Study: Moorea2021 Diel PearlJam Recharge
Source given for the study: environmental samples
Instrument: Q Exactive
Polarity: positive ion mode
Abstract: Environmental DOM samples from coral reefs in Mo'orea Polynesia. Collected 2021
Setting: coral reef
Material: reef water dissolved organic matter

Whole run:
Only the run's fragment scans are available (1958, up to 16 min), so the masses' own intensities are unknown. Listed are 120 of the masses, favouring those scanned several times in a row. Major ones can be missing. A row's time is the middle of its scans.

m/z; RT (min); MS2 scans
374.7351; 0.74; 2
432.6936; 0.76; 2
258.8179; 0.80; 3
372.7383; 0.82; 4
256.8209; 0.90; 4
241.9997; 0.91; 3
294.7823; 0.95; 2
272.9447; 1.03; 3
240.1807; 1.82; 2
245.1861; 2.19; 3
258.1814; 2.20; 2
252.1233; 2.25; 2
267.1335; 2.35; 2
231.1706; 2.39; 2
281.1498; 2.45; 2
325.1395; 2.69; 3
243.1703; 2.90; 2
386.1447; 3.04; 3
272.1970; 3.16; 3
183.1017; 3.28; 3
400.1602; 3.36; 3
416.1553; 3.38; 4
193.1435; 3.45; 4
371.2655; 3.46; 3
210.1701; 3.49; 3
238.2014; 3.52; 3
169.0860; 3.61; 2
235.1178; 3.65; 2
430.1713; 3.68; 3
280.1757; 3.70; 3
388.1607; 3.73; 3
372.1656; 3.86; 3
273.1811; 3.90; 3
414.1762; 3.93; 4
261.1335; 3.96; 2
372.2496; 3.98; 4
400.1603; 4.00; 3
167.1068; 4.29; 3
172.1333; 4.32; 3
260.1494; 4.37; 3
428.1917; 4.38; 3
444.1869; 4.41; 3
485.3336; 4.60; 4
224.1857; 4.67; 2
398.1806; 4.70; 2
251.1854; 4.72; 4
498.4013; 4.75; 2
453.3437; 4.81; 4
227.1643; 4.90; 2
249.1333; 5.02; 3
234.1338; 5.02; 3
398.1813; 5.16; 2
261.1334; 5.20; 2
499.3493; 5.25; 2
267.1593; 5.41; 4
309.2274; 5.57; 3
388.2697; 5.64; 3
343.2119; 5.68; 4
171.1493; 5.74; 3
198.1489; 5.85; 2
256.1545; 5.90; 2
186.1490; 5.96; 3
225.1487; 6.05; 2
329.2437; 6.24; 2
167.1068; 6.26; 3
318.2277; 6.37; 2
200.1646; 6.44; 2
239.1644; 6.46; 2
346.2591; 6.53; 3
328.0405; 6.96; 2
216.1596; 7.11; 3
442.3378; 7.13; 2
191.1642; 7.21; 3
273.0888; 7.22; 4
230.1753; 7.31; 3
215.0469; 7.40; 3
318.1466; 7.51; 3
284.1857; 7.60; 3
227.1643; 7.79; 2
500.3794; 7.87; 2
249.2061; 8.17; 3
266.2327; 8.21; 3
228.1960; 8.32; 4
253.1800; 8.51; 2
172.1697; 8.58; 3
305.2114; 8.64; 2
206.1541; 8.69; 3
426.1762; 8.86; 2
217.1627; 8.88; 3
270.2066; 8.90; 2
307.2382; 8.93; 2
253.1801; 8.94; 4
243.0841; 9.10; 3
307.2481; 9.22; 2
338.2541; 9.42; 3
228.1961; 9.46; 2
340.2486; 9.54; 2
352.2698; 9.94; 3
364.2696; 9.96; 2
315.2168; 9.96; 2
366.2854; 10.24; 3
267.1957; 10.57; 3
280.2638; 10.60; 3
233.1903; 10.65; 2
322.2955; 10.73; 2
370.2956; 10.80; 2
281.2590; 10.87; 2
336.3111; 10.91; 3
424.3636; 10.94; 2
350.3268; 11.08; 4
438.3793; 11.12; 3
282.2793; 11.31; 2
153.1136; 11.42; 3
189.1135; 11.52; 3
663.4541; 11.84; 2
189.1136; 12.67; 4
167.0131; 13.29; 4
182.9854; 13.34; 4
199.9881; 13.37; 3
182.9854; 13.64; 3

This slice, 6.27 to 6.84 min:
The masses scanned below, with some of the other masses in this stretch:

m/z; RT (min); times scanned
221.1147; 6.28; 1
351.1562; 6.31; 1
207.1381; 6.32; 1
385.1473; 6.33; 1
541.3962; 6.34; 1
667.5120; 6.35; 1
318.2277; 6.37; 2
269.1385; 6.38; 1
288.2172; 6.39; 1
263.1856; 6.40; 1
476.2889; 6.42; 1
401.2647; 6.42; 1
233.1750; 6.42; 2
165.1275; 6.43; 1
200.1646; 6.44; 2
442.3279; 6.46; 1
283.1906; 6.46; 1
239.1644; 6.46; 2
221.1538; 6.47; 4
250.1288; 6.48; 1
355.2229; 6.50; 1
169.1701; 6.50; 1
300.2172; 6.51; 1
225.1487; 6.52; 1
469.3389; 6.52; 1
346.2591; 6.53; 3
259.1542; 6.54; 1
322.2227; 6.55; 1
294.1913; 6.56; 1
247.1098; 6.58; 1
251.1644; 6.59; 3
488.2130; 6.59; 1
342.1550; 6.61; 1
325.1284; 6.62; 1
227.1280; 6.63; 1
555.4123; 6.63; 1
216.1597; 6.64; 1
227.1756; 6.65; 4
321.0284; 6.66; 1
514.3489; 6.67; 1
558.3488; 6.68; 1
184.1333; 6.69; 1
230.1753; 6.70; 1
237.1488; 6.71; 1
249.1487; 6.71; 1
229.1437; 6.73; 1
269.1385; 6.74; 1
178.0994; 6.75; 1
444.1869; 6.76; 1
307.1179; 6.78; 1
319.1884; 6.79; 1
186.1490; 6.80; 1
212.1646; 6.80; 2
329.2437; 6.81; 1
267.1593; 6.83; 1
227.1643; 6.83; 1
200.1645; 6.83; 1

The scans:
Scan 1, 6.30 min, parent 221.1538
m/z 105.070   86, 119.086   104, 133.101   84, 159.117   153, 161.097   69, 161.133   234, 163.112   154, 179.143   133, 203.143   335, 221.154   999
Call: The ion is C14H21O2+. Confidence 0.99.
Assigned peaks:
- 105.070 = C8H9+ (loss of C6H12O2)
- 119.086 = C9H11+ (loss of C5H10O2)
- 133.101 = C10H13+ (loss of C4H8O2)
- 159.117 = C12H15+ (loss of C2H6O2)
- 161.097 = C11H13O+ (loss of C3H8O)
- 161.133 = C12H17+ (loss of C2H4O2)
- 163.112 = C11H15O+ (loss of C3H6O)
- 179.143 = C12H19O+ (loss of C2H2O)
- 203.143 = C14H19O+ (loss of H2O)
- 221.154 = C14H21O2+ (precursor)

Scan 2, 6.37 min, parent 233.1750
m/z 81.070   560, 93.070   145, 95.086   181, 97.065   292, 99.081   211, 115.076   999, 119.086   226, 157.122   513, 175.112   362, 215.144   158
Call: Ion C12H25O4+, likely [M+H]+ of C12H24O4; structure open. Confidence 0.86.
Assigned peaks:
- 81.070 = C6H9+
- 93.070 = C7H9+
- 95.086 = C7H11+
- 97.065 = C6H9O+
- 99.081 = C6H11O+ (loss of C6H14O3)
- 115.076 = C6H11O2+ (loss of C6H14O2)
- 119.086 = C9H11+
- 157.122 = C9H17O2+ (loss of C3H8O2)

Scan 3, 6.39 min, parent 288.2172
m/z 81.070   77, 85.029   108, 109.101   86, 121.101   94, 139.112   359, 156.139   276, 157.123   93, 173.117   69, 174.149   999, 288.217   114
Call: The ion is C15H30NO4+. Confidence 0.99.
Assigned peaks:
- 81.070 = C6H9+
- 85.029 = C4H5O2+
- 109.101 = C8H13+ (loss of C7H17NO4)
- 121.101 = C9H13+
- 139.112 = C9H15O+ (loss of C6H15NO3)
- 156.139 = C9H18NO+ (loss of C6H12O3)
- 157.123 = C9H17O2+ (loss of C6H13NO2)
- 173.117 = C9H17O3+ (loss of C6H13NO)
- 174.149 = C9H20NO2+ (loss of C6H10O2)
- 288.217 = C15H30NO4+ (precursor)

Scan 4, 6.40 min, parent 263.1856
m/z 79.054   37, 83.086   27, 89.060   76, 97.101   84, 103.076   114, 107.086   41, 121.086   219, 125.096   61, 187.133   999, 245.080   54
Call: Ion C13H27O5+, likely [M+H]+ of C13H26O5; structure open. Confidence 0.99.
Ranked candidates for C13H26O5 [M+H]+:
- COCCOCCOC(=O)CCCCCCCO (in silico) (17%)
- other (83%)
Assigned peaks:
- 89.060 = C4H9O2+ (loss of C9H18O3)
- 97.101 = C7H13+ (loss of C6H14O5)
- 103.076 = C5H11O2+ (loss of C8H16O3)
- 107.086 = C8H11+
- 121.086 = C5H13O3+ (loss of C8H14O2)
- 125.096 = C8H13O+
- 187.133 = C10H19O3+ (loss of C3H8O2)

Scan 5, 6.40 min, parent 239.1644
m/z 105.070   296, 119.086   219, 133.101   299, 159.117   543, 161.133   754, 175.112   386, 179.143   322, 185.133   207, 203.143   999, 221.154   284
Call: Ion C14H23O3+, likely [M+H]+ of C14H22O3; structure open. Confidence 0.73.
Assigned peaks:
- 105.070 = C8H9+ (loss of C6H14O3)
- 119.086 = C9H11+ (loss of C5H12O3)
- 133.101 = C10H13+ (loss of C4H10O3)
- 159.117 = C12H15+
- 161.133 = C12H17+ (loss of C2H6O3)
- 175.112 = C12H15O+
- 179.143 = C12H19O+ (loss of C2H4O2)
- 185.133 = C14H17+ (loss of 3 H2O)
- 203.143 = C14H19O+ (loss of 2 H2O)
- 221.154 = C14H21O2+ (loss of H2O)

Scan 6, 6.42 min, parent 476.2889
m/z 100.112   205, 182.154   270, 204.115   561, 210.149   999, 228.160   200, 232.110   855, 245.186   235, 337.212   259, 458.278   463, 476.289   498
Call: Mass differences fit H2O to 458.278. Fragments with one fitting formula: 100.112 C6H14N+. Ranked ion formulas (unconfirmed): C27H39N3NaO3+ 0.25.

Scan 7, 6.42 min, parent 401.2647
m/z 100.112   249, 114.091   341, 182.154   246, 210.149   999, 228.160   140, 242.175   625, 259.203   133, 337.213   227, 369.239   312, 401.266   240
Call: Ion C20H37N2O6+, likely [M+H]+ of C20H36N2O6; structure open. Confidence 0.97. Likely class: Fatty Acyls.
Ranked candidates for C20H36N2O6 [M+H]+:
- COC(=O)CCCCC(=O)NCCCCCCNC(=O)CCCCC(=O)OC (24%)
- O=C(O)CCCCCC(=O)NCCCCCCNC(=O)CCCCCC(=O)O (3%)
- other (73%)
Assigned peaks:
- 100.112 = C6H14N+
- 114.091 = C6H12NO+
- 182.154 = C11H20NO+
- 210.149 = C12H20NO2+ (loss of C8H17NO4)
- 228.160 = C12H22NO3+ (loss of C8H15NO3)
- 242.175 = C13H24NO3+ (loss of C7H13NO3)
- 259.203 = C13H27N2O3+ (loss of C7H10O3)
- 337.213 = C18H29N2O4+
- 369.239 = C19H33N2O5+ (loss of CH4O)
- 401.266 = C20H37N2O6+ (precursor)

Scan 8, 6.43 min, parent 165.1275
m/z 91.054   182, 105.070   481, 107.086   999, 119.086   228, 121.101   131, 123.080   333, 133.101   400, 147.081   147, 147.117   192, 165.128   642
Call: The ion is C11H17O+. Confidence 1.00.
Assigned peaks:
- 91.054 = C7H7+ (loss of C4H10O)
- 105.070 = C8H9+ (loss of C3H8O)
- 107.086 = C8H11+ (loss of C3H6O)
- 119.086 = C9H11+ (loss of C2H6O)
- 121.101 = C9H13+ (loss of C2H4O)
- 123.080 = C8H11O+ (loss of C3H6)
- 133.101 = C10H13+ (loss of CH4O)
- 147.117 = C11H15+ (loss of H2O)
- 165.128 = C11H17O+ (precursor)

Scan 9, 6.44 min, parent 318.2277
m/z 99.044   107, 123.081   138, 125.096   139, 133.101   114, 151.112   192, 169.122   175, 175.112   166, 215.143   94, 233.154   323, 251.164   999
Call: Ion C16H32NO5+, likely [M+NH4]+ of C16H28O5; structure open. Confidence 0.91.
Assigned peaks:
- 99.044 = C5H7O2+
- 123.081 = C8H11O+
- 125.096 = C8H13O+ (loss of C8H19NO4)
- 133.101 = C10H13+
- 151.112 = C10H15O+
- 169.122 = C10H17O2+ (loss of C6H15NO3)
- 215.143 = C15H19O+
- 233.154 = C15H21O2+
- 251.164 = C15H23O3+

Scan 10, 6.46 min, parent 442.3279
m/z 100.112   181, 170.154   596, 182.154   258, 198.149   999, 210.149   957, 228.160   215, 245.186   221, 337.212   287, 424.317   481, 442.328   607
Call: Ion C23H44N3O5+, likely [M+H]+ of C23H43N3O5; structure open. Confidence 0.98.
Assigned peaks:
- 100.112 = C6H14N+
- 170.154 = C10H20NO+
- 182.154 = C11H20NO+
- 198.149 = C11H20NO2+
- 210.149 = C12H20NO2+
- 228.160 = C12H22NO3+
- 245.186 = C12H25N2O3+ (loss of C11H19NO2)
- 424.317 = C23H42N3O4+ (loss of H2O)
- 442.328 = C23H44N3O5+ (precursor)

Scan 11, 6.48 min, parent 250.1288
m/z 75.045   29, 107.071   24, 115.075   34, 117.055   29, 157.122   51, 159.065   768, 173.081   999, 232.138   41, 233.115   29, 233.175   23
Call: Ion C10H20NO6+, likely [M+NH4]+ of C10H16O6; structure open. Confidence 0.99.
Ranked candidates for C10H16O6 [M+NH4]+:
- 1,3-diacetyloxypropan-2-yl propanoate, CCC(=O)OC(COC(C)=O)COC(C)=O (8%)
- Glycerol 1-propanoate diacetate, CCC(=O)OCC(COC(C)=O)OC(C)=O (7%)
- other (85%)
Assigned peaks:
- 157.122 = C9H17O2+ (loss of CH3NO4)
- 159.065 = C7H11O4+ (loss of C3H9NO2)
- 173.081 = C8H13O4+ (loss of C2H7NO2)

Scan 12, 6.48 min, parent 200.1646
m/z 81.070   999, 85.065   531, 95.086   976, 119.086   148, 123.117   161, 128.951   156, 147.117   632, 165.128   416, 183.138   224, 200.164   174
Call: The ion is C11H22NO2+. Confidence 0.96.
Assigned peaks:
- 81.070 = C6H9+ (loss of C5H13NO2)
- 85.065 = C5H9O+ (loss of C6H13NO)
- 95.086 = C7H11+ (loss of C4H11NO2)
- 119.086 = C9H11+
- 123.117 = C9H15+ (loss of C2H7NO2)
- 147.117 = C11H15+ (loss of 2 H2O + NH3)
- 165.128 = C11H17O+ (loss of H2O + NH3)
- 183.138 = C11H19O2+ (loss of NH3)
- 200.164 = C11H22NO2+ (precursor)

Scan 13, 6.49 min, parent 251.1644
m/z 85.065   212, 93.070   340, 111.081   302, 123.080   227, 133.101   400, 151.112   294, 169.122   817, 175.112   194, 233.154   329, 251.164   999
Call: The ion is C15H23O3+. Confidence 1.00.
Assigned peaks:
- 85.065 = C5H9O+ (loss of C10H14O2)
- 93.070 = C7H9+ (loss of C8H14O3)
- 111.081 = C7H11O+ (loss of C8H12O2)
- 123.080 = C8H11O+ (loss of C7H12O2)
- 133.101 = C10H13+ (loss of C5H10O3)
- 151.112 = C10H15O+ (loss of C5H8O2)
- 169.122 = C10H17O2+ (loss of C5H6O)
- 175.112 = C12H15O+ (loss of C3H8O2)
- 233.154 = C15H21O2+ (loss of H2O)
- 251.164 = C15H23O3+ (precursor)

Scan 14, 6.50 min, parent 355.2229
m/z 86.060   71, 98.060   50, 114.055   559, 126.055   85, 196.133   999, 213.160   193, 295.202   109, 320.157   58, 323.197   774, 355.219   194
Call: Ion C18H31N2O5+, likely [M+H]+ of C18H30N2O5; structure open. Confidence 0.76.
Assigned peaks:
- 86.060 = C4H8NO+
- 98.060 = C5H8NO+
- 114.055 = C5H8NO2+
- 126.055 = C6H8NO2+
- 196.133 = C11H18NO2+ (loss of C7H13NO3)
- 213.160 = C11H21N2O2+ (loss of C7H10O3)
- 295.202 = C16H27N2O3+ (loss of C2H4O2)
- 323.197 = C17H27N2O4+ (loss of CH4O)
- 355.219 = C18H31N2O5+ (precursor)

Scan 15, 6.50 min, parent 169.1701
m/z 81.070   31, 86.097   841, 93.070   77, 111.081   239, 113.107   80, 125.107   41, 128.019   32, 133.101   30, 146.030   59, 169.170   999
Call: Ion C10H21N2+, likely [M+H]+ of C10H20N2; structure open. Confidence 0.86.
Assigned peaks:
- 86.097 = C5H12N+ (loss of C5H9N)
- 113.107 = C6H13N2+ (loss of C4H8)
- 125.107 = C7H13N2+ (loss of C3H8)
- 169.170 = C10H21N2+ (precursor)

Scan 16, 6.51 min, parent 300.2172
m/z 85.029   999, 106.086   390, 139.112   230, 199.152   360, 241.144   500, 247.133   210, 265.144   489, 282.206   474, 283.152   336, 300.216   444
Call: The ion is C16H30NO4+. Confidence 0.91.
Assigned peaks:
- 85.029 = C4H5O2+
- 106.086 = C4H12NO2+ (loss of C12H18O2)
- 139.112 = C9H15O+ (loss of C7H15NO3)
- 241.144 = C13H21O4+ (loss of C3H9N)
- 282.206 = C16H28NO3+ (loss of H2O)
- 300.216 = C16H30NO4+ (precursor)

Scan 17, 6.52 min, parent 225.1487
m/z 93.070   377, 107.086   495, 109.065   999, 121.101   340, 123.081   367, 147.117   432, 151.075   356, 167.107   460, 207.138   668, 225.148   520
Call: Ion C13H21O3+, likely [M+H]+ of C13H20O3; structure open. Confidence 0.90.
Assigned peaks:
- 93.070 = C7H9+ (loss of C6H12O3)
- 107.086 = C8H11+ (loss of C5H10O3)
- 109.065 = C7H9O+ (loss of C6H12O2)
- 121.101 = C9H13+ (loss of C4H8O3)
- 123.081 = C8H11O+ (loss of C5H10O2)
- 147.117 = C11H15+ (loss of C2H6O3)
- 151.075 = C9H11O2+ (loss of C4H10O)
- 167.107 = C10H15O2+ (loss of C3H6O)
- 207.138 = C13H19O2+ (loss of H2O)
- 225.148 = C13H21O3+ (precursor)

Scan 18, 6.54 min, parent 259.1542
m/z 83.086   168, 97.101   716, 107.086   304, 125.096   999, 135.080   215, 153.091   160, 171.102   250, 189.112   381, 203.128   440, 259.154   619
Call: The ion is C13H23O5+. Possibly formed in the source. Confidence 1.00.
Assigned peaks:
- 83.086 = C6H11+ (loss of C7H12O5)
- 97.101 = C7H13+ (loss of C6H10O5)
- 107.086 = C8H11+ (loss of C5H12O5)
- 125.096 = C8H13O+ (loss of C5H10O4)
- 135.080 = C9H11O+
- 153.091 = C9H13O2+ (loss of C4H10O3)
- 171.102 = C9H15O3+ (loss of C4H8O2)
- 189.112 = C9H17O4+ (loss of C4H6O)
- 203.128 = C10H19O4+ (loss of C3H4O)
- 259.154 = C13H23O5+ (precursor)

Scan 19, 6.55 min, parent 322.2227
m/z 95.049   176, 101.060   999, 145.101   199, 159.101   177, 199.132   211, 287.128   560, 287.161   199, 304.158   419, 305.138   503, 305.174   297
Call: Ion formula probably C15H32NO6+. This scan alone may not settle the call.

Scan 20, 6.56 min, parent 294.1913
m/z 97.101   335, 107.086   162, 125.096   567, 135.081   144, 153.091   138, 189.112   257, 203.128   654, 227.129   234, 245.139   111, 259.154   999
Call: Ion C13H28NO6+, likely [M+NH4]+ of C13H24O6; structure open. Confidence 0.97.
Ranked candidates for C13H24O6 [M+NH4]+:
- 9-O-(2,3-dihydroxypropyl) 1-O-methyl nonanedioate, COC(=O)CCCCCCCC(=O)OCC(O)CO (in silico) (9%)
- COC(=O)CCCCCCCC(=O)OC(CO)CO (in silico) (3%)
- other (88%)
Assigned peaks:
- 97.101 = C7H13+ (loss of C6H15NO6)
- 107.086 = C8H11+
- 125.096 = C8H13O+
- 135.081 = C9H11O+
- 153.091 = C9H13O2+
- 189.112 = C9H17O4+ (loss of C4H11NO2)
- 203.128 = C10H19O4+ (loss of C3H9NO2)
- 227.129 = C12H19O4+
- 245.139 = C12H21O5+
- 259.154 = C13H23O5+ (loss of H2O + NH3)

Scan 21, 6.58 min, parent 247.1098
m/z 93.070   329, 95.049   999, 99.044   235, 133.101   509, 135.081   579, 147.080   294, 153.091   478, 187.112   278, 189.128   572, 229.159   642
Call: Ion C13H15N2O3+, likely [M+H]+ of C13H14N2O3; structure open. Confidence 0.82.
Assigned peaks:
- 93.070 = C7H9+ (loss of C6H6N2O3)
- 95.049 = C6H7O+ (loss of C7H8N2O2)
- 99.044 = C5H7O2+ (loss of C8H8N2O)
- 133.101 = C10H13+ (loss of C3H2N2O3)
- 135.081 = C9H11O+ (loss of C4H4N2O2)
- 147.080 = C10H11O+ (loss of C3H4N2O2)
- 153.091 = C9H13O2+ (loss of C4H2N2O)

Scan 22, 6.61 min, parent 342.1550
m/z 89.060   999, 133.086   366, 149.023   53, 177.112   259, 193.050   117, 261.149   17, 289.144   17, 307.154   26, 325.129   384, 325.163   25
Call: Ion C16H24NO7+, likely [M+NH4]+ of C16H20O7; structure open. Confidence 0.97. Likely class: Benzene and substituted derivatives.
Ranked candidates for C16H20O7 [M+NH4]+:
- O=C1OCCOCCOCCOCCOC(=O)c2cccc1c2 (25%)
- O=C1OCCOCCOCCOCCOC(=O)c2ccccc21 (24%)
- other (51%)
Assigned peaks:
- 89.060 = C4H9O2+
- 133.086 = C6H13O3+
- 149.023 = C8H5O3+ (loss of C8H19NO4)
- 177.112 = C8H17O4+ (loss of C8H7NO3)
- 193.050 = C10H9O4+ (loss of C6H15NO3)
- 325.129 = C16H21O7+ (loss of NH3)

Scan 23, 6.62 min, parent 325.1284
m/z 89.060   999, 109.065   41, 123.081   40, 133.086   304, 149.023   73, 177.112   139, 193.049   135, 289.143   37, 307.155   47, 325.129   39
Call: Elutes with scan 22, and the two masses fit one molecule, C16H20O7, as [M+NH4]+ there and [M+H]+ here. That would make the ion C16H21O7+.
Assigned peaks:
- 89.060 = C4H9O2+
- 109.065 = C7H9O+
- 123.081 = C8H11O+
- 133.086 = C6H13O3+ (loss of C10H8O4)
- 149.023 = C8H5O3+ (loss of C8H16O4)
- 177.112 = C8H17O4+ (loss of C8H4O3)
- 193.049 = C10H9O4+ (loss of C6H12O3)
- 325.129 = C16H21O7+ (precursor)

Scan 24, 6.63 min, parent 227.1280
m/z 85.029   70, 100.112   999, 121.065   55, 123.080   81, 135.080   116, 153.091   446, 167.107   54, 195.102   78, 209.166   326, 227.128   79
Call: Ion C12H19O4+, likely [M+H]+ of C12H18O4; structure open. Much of the strong signal is not assigned to this ion.

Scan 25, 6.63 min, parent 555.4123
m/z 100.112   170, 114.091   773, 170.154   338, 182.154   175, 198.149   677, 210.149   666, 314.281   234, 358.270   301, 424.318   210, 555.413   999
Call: Ion C29H55N4O6+, likely [M+H]+ of C29H54N4O6; structure open. Confidence 0.99. Likely class: Fatty Acyls.
Assigned peaks:
- 100.112 = C6H14N+
- 114.091 = C6H12NO+
- 170.154 = C10H20NO+
- 182.154 = C11H20NO+
- 198.149 = C11H20NO2+
- 210.149 = C12H20NO2+
- 314.281 = C17H36N3O2+
- 358.270 = C18H36N3O4+ (loss of C11H19NO2)
- 424.318 = C23H42N3O4+ (loss of C6H13NO2)
- 555.413 = C29H55N4O6+ (precursor)

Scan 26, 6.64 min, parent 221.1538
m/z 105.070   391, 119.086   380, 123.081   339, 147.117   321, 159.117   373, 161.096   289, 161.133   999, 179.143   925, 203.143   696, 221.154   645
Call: The ion is C14H21O2+. Confidence 0.99.
Assigned peaks:
- 105.070 = C8H9+ (loss of C6H12O2)
- 119.086 = C9H11+ (loss of C5H10O2)
- 123.081 = C8H11O+ (loss of C6H10O)
- 147.117 = C11H15+ (loss of C3H6O2)
- 159.117 = C12H15+ (loss of C2H6O2)
- 161.096 = C11H13O+ (loss of C3H8O)
- 161.133 = C12H17+ (loss of C2H4O2)
- 179.143 = C12H19O+ (loss of C2H2O)
- 203.143 = C14H19O+ (loss of H2O)
- 221.154 = C14H21O2+ (precursor)

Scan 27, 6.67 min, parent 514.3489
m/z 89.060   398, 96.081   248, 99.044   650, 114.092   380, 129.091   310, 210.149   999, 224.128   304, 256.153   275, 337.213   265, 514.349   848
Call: Tentatively COC(=O)CCCCCNC(=O)CCCCCNC(=O)CCCCCNC(=O)CCCCC(=O)OC or a related isomer (C26H47N3O7, [M+H]+). Confidence 0.51. Likely class: Fatty Acyls.
Ranked candidates for C26H47N3O7 [M+H]+:
- COC(=O)CCCCCNC(=O)CCCCCNC(=O)CCCCCNC(=O)CCCCC(=O)OC (27%)
- other (73%)
Assigned peaks:
- 96.081 = C6H10N+
- 99.044 = C5H7O2+
- 114.092 = C6H12NO+
- 129.091 = C7H13O2+
- 210.149 = C12H20NO2+
- 224.128 = C12H18NO3+
- 337.213 = C18H29N2O4+ (loss of C8H19NO3)
- 514.349 = C26H48N3O7+ (precursor)

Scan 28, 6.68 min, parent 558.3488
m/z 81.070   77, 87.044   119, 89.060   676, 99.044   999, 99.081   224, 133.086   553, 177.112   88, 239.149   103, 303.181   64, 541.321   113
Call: Ion C25H52NO12+, likely [M+NH4]+ of C25H48O12; structure open. Confidence 0.98.
Assigned peaks:
- 81.070 = C6H9+
- 87.044 = C4H7O2+
- 89.060 = C4H9O2+
- 99.044 = C5H7O2+
- 99.081 = C6H11O+
- 133.086 = C6H13O3+
- 177.112 = C8H17O4+
- 239.149 = C10H23O6+
- 303.181 = C15H27O6+
- 541.321 = C25H49O12+ (loss of NH3)

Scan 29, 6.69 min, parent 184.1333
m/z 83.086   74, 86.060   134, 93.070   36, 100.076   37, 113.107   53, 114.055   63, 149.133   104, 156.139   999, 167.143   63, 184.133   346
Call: The ion is C10H18NO2+. Confidence 1.00.
Assigned peaks:
- 83.086 = C6H11+ (loss of C4H7NO2)
- 86.060 = C4H8NO+ (loss of C6H10O)
- 114.055 = C5H8NO2+ (loss of C5H10)
- 156.139 = C9H18NO+ (loss of CO)
- 184.133 = C10H18NO2+ (precursor)

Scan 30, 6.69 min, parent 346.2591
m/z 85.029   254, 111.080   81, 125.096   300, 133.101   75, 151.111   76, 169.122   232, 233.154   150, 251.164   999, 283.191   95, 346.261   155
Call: Ion C18H36NO5+, likely [M+NH4]+ of C18H32O5; structure open. Confidence 0.84.
Assigned peaks:
- 85.029 = C4H5O2+
- 111.080 = C7H11O+
- 125.096 = C8H13O+
- 133.101 = C10H13+
- 151.111 = C10H15O+
- 169.122 = C10H17O2+ (loss of C8H19NO3)
- 233.154 = C15H21O2+
- 251.164 = C15H23O3+
- 283.191 = C16H27O4+
- 346.261 = C18H36NO5+ (precursor)

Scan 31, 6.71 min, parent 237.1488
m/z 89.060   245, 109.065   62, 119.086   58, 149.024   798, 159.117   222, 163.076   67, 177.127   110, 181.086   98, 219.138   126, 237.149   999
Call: Ion C14H21O3+, likely [M+H]+ of C14H20O3; structure open. Confidence 0.97.
Assigned peaks:
- 109.065 = C7H9O+ (loss of C7H12O2)
- 119.086 = C9H11+ (loss of C5H10O3)
- 159.117 = C12H15+ (loss of C2H6O3)
- 163.076 = C10H11O2+ (loss of C4H10O)
- 177.127 = C12H17O+ (loss of C2H4O2)
- 181.086 = C10H13O3+ (loss of C4H8)
- 219.138 = C14H19O2+ (loss of H2O)
- 237.149 = C14H21O3+ (precursor)

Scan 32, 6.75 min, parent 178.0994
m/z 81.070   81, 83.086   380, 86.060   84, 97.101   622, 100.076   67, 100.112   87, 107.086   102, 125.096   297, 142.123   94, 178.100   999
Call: [M+H]+ of C8H16ClNO; best candidate, uncertain: 8-chlorooctanamide, NC(=O)CCCCCCCCl. Confidence 0.64. Likely class: Fatty Acyls.
Ranked candidates for C8H16ClNO [M+H]+:
- 8-chlorooctanamide, NC(=O)CCCCCCCCl (64%)
- other (36%)
Assigned peaks:
- 81.070 = C6H9+
- 83.086 = C6H11+ (loss of C2H6ClNO)
- 86.060 = C4H8NO+ (loss of C4H9Cl)
- 97.101 = C7H13+ (loss of CH4ClNO)
- 100.076 = C5H10NO+ (loss of C3H7Cl)
- 100.112 = C6H14N+ (loss of C2H3ClO)
- 142.123 = C8H16NO+ (loss of HCl)
- 178.100 = C8H17ClNO+ (precursor)

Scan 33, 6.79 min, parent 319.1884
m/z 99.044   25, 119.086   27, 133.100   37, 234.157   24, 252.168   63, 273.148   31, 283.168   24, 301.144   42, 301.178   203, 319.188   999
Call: Ion C17H28NaO4+, likely [M+Na]+ of C17H28O4; structure open. Confidence 0.76.
Assigned peaks:
- 99.044 = C5H7O2+
- 119.086 = C9H11+
- 133.100 = C10H13+ (loss of C7H15NaO4)
- 301.178 = C17H26NaO3+ (loss of H2O)
- 319.188 = C17H28NaO4+ (precursor)

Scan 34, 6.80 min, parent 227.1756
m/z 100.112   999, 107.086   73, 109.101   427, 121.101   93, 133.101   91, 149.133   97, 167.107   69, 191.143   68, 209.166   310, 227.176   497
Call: Ion formula probably C12H23N2O2+. Confidence 0.67.
Ranked candidates for C12H22N2O2 [M+H]+:
- 1,8-diazacyclotetradecane-2,7-dione, O=C1CCCCC(=O)NCCCCCCN1 (10%)
- other (90%)
Assigned peaks:
- 100.112 = C6H14N+ (loss of C6H9NO2)
- 107.086 = C8H11+ (loss of C4H12N2O2)
- 109.101 = C8H13+ (loss of C4H10N2O2)
- 121.101 = C9H13+ (loss of C3H10N2O2)
- 133.101 = C10H13+
- 149.133 = C11H17+ (loss of CH6N2O2)
- 167.107 = C10H15O2+ (loss of C2H8N2)
- 227.176 = C12H23N2O2+ (precursor)

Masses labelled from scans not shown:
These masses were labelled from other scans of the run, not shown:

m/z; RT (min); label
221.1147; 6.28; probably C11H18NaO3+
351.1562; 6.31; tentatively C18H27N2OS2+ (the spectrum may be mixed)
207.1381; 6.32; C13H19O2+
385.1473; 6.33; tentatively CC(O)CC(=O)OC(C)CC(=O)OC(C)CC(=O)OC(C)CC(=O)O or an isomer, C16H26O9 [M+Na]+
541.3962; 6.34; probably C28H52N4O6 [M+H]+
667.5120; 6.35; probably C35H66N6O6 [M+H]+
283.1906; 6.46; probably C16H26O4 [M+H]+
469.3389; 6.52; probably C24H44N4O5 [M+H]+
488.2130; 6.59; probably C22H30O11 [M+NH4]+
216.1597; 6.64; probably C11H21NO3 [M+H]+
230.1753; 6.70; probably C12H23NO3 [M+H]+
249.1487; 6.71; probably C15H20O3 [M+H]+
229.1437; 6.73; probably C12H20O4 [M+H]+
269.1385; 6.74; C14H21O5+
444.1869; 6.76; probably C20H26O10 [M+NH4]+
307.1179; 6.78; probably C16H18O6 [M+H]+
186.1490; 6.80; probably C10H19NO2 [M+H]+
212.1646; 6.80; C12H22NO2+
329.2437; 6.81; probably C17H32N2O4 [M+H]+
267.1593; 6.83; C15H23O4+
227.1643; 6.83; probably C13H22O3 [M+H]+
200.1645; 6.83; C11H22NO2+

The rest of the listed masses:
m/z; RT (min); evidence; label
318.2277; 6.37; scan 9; probably C16H28O5 [M+NH4]+
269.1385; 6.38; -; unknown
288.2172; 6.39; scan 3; C15H30NO4+
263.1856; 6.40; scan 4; probably C13H26O5 [M+H]+
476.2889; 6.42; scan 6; unknown
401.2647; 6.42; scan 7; probably C20H36N2O6 [M+H]+
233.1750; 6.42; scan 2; probably C12H24O4 [M+H]+
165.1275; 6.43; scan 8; C11H17O+
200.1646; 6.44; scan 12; C11H22NO2+
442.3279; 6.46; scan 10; probably C23H43N3O5 [M+H]+
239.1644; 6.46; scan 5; probably C14H22O3 [M+H]+
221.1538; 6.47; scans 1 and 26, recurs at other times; C14H21O2+ (perhaps background, or a peak's tail)
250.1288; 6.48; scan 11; probably C10H16O6 [M+NH4]+
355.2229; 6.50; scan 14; probably C18H30N2O5 [M+H]+
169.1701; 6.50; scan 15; probably C10H20N2 [M+H]+
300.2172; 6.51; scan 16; C16H30NO4+
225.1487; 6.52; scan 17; probably C13H20O3 [M+H]+
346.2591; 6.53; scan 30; probably C18H32O5 [M+NH4]+
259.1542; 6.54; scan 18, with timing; probably [M+H-H2O]+ of the molecule that gives 294.1913 (C13H24O6)
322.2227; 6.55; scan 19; tentatively C15H32NO6+
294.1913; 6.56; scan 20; probably C13H24O6 [M+NH4]+
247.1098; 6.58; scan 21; probably C13H14N2O3 [M+H]+
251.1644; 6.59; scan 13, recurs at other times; C15H23O3+ (perhaps background, or a peak's tail)
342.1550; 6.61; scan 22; probably C16H20O7 [M+NH4]+
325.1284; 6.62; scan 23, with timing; probably [M+H]+ of the molecule that gives 342.1550 (C16H20O7)
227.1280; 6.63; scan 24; probably C12H18O4 [M+H]+ (the spectrum may be mixed)
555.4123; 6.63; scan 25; probably C29H54N4O6 [M+H]+
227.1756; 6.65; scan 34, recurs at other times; tentatively C12H23N2O2+ (perhaps background, or a peak's tail)
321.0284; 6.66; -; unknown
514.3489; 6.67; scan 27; tentatively COC(=O)CCCCCNC(=O)CCCCCNC(=O)CCCCCNC(=O)CCCCC(=O)OC or an isomer, C26H47N3O7 [M+H]+, usually a lab contaminant
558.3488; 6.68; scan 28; probably C25H48O12 [M+NH4]+
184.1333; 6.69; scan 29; C10H18NO2+
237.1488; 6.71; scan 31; probably C14H20O3 [M+H]+
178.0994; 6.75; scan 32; tentatively 8-chlorooctanamide, C8H16ClNO [M+H]+
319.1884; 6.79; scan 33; probably C17H28O4 [M+Na]+

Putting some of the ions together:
- At 6.56 min, 2 masses probably come from one molecule, C13H24O6: 294.1913 [M+NH4]+ and 259.1542 [M+H-H2O]+.
- At 6.61 min, 2 masses probably come from one molecule, C16H20O7: 342.1550 [M+NH4]+ and 325.1284 [M+H]+.